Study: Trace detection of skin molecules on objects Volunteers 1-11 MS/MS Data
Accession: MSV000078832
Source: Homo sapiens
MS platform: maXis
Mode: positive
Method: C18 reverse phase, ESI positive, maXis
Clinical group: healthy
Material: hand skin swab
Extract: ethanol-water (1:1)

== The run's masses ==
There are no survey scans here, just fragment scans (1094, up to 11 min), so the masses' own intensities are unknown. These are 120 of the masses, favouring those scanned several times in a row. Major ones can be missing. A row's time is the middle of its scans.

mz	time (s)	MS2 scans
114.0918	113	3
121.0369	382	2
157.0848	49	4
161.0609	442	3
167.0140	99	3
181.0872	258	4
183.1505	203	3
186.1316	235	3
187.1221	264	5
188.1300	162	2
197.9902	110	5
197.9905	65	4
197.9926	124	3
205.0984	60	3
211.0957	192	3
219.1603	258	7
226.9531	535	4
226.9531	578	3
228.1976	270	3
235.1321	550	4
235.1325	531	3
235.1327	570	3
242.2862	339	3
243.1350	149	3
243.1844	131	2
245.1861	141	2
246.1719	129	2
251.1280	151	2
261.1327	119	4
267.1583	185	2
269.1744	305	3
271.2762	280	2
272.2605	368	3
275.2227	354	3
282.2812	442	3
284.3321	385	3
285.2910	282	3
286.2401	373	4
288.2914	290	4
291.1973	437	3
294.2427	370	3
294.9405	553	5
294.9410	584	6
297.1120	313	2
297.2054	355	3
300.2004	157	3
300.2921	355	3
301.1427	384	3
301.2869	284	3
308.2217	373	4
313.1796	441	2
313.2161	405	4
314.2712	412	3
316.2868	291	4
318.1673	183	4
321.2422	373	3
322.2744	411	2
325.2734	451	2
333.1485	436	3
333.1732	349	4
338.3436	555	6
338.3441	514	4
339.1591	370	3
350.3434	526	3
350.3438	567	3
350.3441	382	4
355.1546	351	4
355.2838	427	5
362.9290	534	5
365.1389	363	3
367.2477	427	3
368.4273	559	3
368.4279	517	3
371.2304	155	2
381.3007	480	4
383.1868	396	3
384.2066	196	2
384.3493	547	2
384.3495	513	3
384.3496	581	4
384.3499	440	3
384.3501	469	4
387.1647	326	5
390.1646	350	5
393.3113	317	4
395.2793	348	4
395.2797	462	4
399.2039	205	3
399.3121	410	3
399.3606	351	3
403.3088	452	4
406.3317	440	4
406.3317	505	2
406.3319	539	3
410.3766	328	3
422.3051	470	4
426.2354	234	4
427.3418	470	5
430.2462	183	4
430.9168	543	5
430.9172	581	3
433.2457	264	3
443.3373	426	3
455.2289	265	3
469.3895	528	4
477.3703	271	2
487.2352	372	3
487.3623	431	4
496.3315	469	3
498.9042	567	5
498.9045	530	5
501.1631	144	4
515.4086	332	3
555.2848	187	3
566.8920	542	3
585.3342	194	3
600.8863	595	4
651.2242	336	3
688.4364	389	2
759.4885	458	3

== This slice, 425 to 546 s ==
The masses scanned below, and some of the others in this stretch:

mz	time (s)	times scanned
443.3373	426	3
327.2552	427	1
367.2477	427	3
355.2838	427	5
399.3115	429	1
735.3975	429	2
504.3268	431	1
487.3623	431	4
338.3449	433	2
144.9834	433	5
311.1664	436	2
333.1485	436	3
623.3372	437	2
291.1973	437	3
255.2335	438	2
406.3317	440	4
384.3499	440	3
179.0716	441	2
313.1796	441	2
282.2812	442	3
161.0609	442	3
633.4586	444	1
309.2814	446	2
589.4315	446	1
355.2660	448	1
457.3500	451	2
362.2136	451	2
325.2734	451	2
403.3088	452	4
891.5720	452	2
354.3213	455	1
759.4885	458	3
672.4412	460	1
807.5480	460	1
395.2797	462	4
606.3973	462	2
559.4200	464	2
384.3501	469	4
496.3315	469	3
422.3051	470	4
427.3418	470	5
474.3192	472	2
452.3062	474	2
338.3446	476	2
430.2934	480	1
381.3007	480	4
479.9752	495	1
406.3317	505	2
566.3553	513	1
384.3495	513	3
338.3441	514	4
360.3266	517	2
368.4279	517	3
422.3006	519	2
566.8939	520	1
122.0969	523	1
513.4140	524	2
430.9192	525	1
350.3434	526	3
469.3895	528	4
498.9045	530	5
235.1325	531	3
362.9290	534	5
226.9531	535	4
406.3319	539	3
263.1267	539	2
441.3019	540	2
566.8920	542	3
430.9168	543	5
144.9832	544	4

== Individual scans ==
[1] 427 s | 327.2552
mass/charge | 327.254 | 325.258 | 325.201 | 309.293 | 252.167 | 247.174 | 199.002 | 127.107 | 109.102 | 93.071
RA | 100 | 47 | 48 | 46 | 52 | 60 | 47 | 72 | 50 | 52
Fragments with one fitting formula: 109.102 C8H13+.

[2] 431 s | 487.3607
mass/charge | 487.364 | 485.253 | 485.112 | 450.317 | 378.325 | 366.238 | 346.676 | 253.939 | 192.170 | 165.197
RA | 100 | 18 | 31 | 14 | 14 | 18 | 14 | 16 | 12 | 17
Unassigned.

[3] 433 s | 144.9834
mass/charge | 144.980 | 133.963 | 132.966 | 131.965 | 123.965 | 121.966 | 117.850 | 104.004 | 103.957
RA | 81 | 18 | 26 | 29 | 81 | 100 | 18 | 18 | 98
Reads as inorganic or metal-containing ion.

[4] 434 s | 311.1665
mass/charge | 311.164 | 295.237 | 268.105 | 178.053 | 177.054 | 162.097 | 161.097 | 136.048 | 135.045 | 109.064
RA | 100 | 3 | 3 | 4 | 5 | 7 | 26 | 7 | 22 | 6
Fragment formulas: 177.054 C10H9O3+, 161.097 C11H13O+, 135.045 C8H7O2+, 109.064 C7H9O+. [M+H]+ of C20H22O3; best candidate, uncertain: Avobenzone, COc1ccc(C(=O)CC(=O)c2ccc(C(C)(C)C)cc2)cc1. Likely class: Linear 1,3-diarylpropanoids.
Structure candidates for C20H22O3 [M+H]+, most likely first:
  0.56 Avobenzone, COc1ccc(C(=O)CC(=O)c2ccc(C(C)(C)C)cc2)cc1
  0.09 1-(3-tert-butylphenyl)-3-(4-methoxyphenyl)propane-1,3-dione, COc1ccc(C(=O)CC(=O)c2cccc(C(C)(C)C)c2)cc1
  0.35 other

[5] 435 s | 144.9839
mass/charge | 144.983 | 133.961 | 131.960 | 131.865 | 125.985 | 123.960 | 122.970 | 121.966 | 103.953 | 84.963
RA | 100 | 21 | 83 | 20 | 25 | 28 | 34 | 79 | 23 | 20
Reads as inorganic or metal-containing ion.

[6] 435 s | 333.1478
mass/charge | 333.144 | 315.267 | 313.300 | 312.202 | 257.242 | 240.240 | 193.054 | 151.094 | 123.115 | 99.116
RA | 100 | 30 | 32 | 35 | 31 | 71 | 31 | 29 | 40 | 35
Appears at about the same time as scan 4, and together they fit one molecule, C20H22O3, as [M+H]+ there and [M+Na]+ here. That would make the ion C20H22NaO3+.

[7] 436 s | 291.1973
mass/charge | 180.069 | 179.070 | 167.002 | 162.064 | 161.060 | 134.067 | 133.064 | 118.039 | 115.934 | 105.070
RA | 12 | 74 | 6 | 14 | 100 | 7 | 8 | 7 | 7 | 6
[M+H]+ of C18H26O3; best candidate, uncertain: Octinoxate, CCCCC(CC)COC(=O)C=Cc1ccc(OC)cc1. Likely class: Cinnamic acids and derivatives. This scan alone may not settle the call.
Structure candidates for C18H26O3 [M+H]+, most likely first:
  0.69 Octinoxate, CCCCC(CC)COC(=O)C=Cc1ccc(OC)cc1
  0.14 octyl 3-(4-methoxyphenyl)prop-2-enoate, CCCCCCCCOC(=O)C=Cc1ccc(OC)cc1
  0.17 other

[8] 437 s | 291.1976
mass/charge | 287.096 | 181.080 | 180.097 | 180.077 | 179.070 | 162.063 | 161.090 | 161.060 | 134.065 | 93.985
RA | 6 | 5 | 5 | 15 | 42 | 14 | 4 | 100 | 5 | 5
[M+H]+ of C18H26O3; best candidate, uncertain: Octinoxate, CCCCC(CC)COC(=O)C=Cc1ccc(OC)cc1. Likely class: Cinnamic acids and derivatives. This scan alone may not settle the call.
Structure candidates for C18H26O3 [M+H]+, most likely first:
  0.70 Octinoxate, CCCCC(CC)COC(=O)C=Cc1ccc(OC)cc1
  0.14 octyl 3-(4-methoxyphenyl)prop-2-enoate, CCCCCCCCOC(=O)C=Cc1ccc(OC)cc1
  0.16 other

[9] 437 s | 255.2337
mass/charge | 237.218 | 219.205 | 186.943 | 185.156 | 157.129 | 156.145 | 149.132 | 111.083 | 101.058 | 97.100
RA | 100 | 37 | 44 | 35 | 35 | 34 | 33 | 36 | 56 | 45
Composition C16H31O2+; not identified further. Much of the strong signal is not assigned to this ion.

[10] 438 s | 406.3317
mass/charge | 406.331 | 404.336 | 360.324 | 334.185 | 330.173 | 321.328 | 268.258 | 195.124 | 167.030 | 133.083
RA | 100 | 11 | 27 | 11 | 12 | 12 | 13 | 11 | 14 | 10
Mass differences fit CH2O2 to 360.324. Composition C23H45NNaO3+; not identified further. Another ion of the same compound would help confirm this.

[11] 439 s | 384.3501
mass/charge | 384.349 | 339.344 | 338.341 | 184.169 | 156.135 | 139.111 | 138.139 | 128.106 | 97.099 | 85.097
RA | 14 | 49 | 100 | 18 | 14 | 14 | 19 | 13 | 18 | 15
Mass differences fit CH2O2 to 338.341. Composition C23H46NO3+; not identified further. Much of the strong signal is not assigned to this ion.

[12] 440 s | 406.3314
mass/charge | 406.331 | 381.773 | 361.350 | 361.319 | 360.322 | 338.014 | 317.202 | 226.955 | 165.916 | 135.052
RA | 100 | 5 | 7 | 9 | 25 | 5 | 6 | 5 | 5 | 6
Mass differences fit CH2O2 to 360.322. Composition C23H45NNaO3+; not identified further. Another ion of the same compound would help confirm this.

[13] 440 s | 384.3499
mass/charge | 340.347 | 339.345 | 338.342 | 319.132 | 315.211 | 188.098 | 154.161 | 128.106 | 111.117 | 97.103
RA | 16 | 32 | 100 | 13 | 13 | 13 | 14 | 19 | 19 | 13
Mass differences fit CH2O2 to 338.342. Composition C23H46NO3+; not identified further. Much of the strong signal is not assigned to this ion.

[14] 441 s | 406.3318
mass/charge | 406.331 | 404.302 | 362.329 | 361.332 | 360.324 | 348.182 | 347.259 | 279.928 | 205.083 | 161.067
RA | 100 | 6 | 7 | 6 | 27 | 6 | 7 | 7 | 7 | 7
Mass differences fit CH2O2 to 360.324. Composition C23H45NNaO3+; not identified further. Another ion of the same compound would help confirm this.

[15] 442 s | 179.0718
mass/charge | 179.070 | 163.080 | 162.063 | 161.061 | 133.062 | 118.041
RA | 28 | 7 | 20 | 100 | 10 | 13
Mass differences fit H2O to 161.061. [M+H]+ of C10H10O3; best candidate, uncertain: 4-Methoxycinnamic acid, COc1ccc(C=CC(=O)O)cc1. Likely class: Cinnamic acids and derivatives.
Structure candidates for C10H10O3 [M+H]+, most likely first:
  0.67 4-Methoxycinnamic acid, COc1ccc(C=CC(=O)O)cc1
  0.33 other

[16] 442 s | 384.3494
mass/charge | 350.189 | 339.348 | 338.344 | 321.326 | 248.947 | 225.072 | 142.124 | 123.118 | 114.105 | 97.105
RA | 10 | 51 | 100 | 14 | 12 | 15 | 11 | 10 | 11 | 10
Composition C23H46NO3+; not identified further.

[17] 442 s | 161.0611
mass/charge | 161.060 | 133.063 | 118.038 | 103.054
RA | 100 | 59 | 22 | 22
Composition C10H9O2+; not identified further. This scan alone may not settle the call.

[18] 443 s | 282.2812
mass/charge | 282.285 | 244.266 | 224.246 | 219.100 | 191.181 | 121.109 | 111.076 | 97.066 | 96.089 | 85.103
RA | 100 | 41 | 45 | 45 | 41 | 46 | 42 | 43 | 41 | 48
Unknown.

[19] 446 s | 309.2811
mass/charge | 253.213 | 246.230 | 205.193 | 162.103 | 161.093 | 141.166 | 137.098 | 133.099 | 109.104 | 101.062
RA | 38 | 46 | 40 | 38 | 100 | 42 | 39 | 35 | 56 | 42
Composition C20H37O2+; not identified further. This scan alone may not settle the call. Much of the strong signal is not assigned to this ion.

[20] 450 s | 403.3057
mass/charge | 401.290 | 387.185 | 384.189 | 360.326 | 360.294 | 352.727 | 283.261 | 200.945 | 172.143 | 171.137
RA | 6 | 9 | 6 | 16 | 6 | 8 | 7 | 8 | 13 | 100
[M+H]+ of C22H42O6; a weak lead is Triethylene glycol bis(2-ethylhexanoate), CCCCC(CC)C(=O)OCCOCCOCCOC(=O)C(CC)CCCC or something close to it. This scan alone may not settle the call.
Structure candidates for C22H42O6 [M+H]+, most likely first:
  0.11 Triethylene glycol bis(2-ethylhexanoate), CCCCC(CC)C(=O)OCCOCCOCCOC(=O)C(CC)CCCC
  0.89 other

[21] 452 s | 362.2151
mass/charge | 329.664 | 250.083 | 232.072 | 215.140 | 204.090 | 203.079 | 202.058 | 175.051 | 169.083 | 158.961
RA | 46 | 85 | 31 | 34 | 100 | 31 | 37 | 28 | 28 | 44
Composition C24H28NO2+; not identified further. Much of the strong signal is not assigned to this ion.

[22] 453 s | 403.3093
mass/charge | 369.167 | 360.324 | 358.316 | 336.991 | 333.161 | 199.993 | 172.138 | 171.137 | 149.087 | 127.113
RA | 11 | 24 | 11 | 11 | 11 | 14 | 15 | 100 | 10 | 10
Ion formula probably C22H43O6+. Much of the strong signal is not assigned to this ion.

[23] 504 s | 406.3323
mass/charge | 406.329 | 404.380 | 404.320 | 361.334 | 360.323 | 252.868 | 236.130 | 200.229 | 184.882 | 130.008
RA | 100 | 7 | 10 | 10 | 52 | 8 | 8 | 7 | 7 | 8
Composition C23H45NNaO3+; not identified further. Another ion of the same compound would help confirm this.

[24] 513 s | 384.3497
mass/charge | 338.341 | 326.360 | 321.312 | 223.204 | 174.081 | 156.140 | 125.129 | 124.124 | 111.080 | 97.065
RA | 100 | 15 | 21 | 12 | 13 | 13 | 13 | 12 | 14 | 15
Assigned product ions: 338.341 C22H44NO+, 111.080 C7H11O+, 97.065 C6H9O+. Composition C23H46NO3+; not identified further.

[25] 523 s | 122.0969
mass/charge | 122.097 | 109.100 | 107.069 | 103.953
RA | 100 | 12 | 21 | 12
Ion formula probably C8H12N+. This scan alone may not settle the call.

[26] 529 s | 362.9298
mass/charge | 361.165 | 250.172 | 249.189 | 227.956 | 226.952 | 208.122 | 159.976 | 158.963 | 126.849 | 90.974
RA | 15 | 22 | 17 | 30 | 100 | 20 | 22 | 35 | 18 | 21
Reads as salt cluster ion. This scan alone may not settle the call.

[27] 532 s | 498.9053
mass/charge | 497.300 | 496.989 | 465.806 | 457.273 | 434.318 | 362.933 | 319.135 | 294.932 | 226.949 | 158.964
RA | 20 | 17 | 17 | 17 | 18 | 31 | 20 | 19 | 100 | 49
Reads as salt cluster ion. This scan alone may not settle the call.

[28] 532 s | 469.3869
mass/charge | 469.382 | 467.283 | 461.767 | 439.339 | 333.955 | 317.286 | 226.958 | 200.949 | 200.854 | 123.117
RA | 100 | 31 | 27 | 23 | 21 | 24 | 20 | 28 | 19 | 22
Fragments with one fitting formula: 123.117 C9H15+.

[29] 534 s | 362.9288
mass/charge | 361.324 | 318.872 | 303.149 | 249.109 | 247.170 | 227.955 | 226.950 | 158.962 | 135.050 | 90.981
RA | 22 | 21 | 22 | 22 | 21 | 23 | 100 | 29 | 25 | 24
Reads as salt cluster ion. This scan alone may not settle the call.

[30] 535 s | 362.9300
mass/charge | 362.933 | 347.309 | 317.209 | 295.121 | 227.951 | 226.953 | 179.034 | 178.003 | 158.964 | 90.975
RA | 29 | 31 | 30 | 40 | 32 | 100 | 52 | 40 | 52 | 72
Reads as salt cluster ion. This scan alone may not settle the call.

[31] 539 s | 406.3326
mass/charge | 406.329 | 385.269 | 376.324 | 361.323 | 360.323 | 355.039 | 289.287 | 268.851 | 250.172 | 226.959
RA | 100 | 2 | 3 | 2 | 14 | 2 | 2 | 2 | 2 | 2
Mass differences fit CH2O2 to 360.323. Composition C23H45NNaO3+; not identified further. Another ion of the same compound would help confirm this.

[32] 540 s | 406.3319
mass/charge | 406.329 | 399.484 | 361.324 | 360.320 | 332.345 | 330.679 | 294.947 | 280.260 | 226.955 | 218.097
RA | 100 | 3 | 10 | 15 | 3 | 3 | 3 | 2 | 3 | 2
Composition C23H45NNaO3+; not identified further. Another ion of the same compound would help confirm this.

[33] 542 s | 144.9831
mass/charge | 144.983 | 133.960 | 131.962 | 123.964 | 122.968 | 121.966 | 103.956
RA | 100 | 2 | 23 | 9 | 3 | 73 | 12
Reads as inorganic or metal-containing ion. This scan alone may not settle the call.

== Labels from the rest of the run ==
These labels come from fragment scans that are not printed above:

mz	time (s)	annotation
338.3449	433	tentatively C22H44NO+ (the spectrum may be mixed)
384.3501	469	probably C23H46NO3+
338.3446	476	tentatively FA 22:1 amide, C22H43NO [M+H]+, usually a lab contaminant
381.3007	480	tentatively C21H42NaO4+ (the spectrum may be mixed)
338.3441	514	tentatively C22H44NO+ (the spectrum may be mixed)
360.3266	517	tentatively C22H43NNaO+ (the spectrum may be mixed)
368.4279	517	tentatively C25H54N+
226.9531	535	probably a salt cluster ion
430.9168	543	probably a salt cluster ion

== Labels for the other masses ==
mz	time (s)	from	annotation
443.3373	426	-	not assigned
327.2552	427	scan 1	not assigned
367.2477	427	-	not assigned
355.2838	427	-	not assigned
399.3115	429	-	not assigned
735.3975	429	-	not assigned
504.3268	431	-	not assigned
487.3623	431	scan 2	not assigned
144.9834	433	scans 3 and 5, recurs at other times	probably an inorganic or metal-containing ion (perhaps background, or a peak's tail)
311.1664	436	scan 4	tentatively Avobenzone, C20H22O3 [M+H]+
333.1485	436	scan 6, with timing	probably [M+Na]+ of the molecule that gives 311.1664 (tentatively Avobenzone)
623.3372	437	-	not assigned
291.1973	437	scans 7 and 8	tentatively Octinoxate, C18H26O3 [M+H]+, usually a lab contaminant
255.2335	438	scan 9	probably C16H31O2+ (the spectrum may be mixed)
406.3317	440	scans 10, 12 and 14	probably C23H45NNaO3+
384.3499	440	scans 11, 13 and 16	probably C23H46NO3+ (the spectrum may be mixed)
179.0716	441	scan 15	tentatively 4-Methoxycinnamic acid, C10H10O3 [M+H]+
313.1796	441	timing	probably [M+Na]+ of the molecule that gives 291.1973 (tentatively Octinoxate), usually a lab contaminant
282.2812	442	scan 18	not assigned
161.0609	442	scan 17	probably C10H9O2+
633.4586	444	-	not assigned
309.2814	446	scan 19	probably C20H37O2+ (the spectrum may be mixed)
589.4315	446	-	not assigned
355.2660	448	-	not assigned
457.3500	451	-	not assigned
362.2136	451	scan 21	probably C24H28NO2+ (the spectrum may be mixed)
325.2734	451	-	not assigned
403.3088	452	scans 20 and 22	tentatively Triethylene glycol bis(2-ethylhexanoate) or an isomer, C22H42O6 [M+H]+, usually a lab contaminant
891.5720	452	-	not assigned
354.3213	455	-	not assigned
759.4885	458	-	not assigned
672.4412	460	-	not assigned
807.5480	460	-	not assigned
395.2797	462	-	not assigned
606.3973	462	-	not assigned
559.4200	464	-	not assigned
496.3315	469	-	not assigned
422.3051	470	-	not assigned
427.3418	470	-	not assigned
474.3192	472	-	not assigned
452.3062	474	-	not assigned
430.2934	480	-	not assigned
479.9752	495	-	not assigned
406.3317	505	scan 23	probably C23H45NNaO3+
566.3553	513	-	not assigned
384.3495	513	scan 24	C23H46NO3+
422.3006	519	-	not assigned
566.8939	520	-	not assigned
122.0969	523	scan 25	tentatively C8H12N+
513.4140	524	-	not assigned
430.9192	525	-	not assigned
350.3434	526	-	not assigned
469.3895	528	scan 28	not assigned
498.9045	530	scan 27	probably a salt cluster ion
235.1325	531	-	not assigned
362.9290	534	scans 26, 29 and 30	probably a salt cluster ion
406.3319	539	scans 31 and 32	probably C23H45NNaO3+
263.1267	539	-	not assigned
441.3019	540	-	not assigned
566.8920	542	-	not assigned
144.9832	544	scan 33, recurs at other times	probably an inorganic or metal-containing ion (perhaps background, or a peak's tail)

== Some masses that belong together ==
- At 436 s, 2 masses probably come from one molecule, tentatively Avobenzone (C20H22O3): 311.1664 [M+H]+ and 333.1485 [M+Na]+.
- At 437 s, 2 masses probably come from one molecule, tentatively Octinoxate (C18H26O3), usually a lab contaminant: 291.1973 [M+H]+ and 313.1796 [M+Na]+.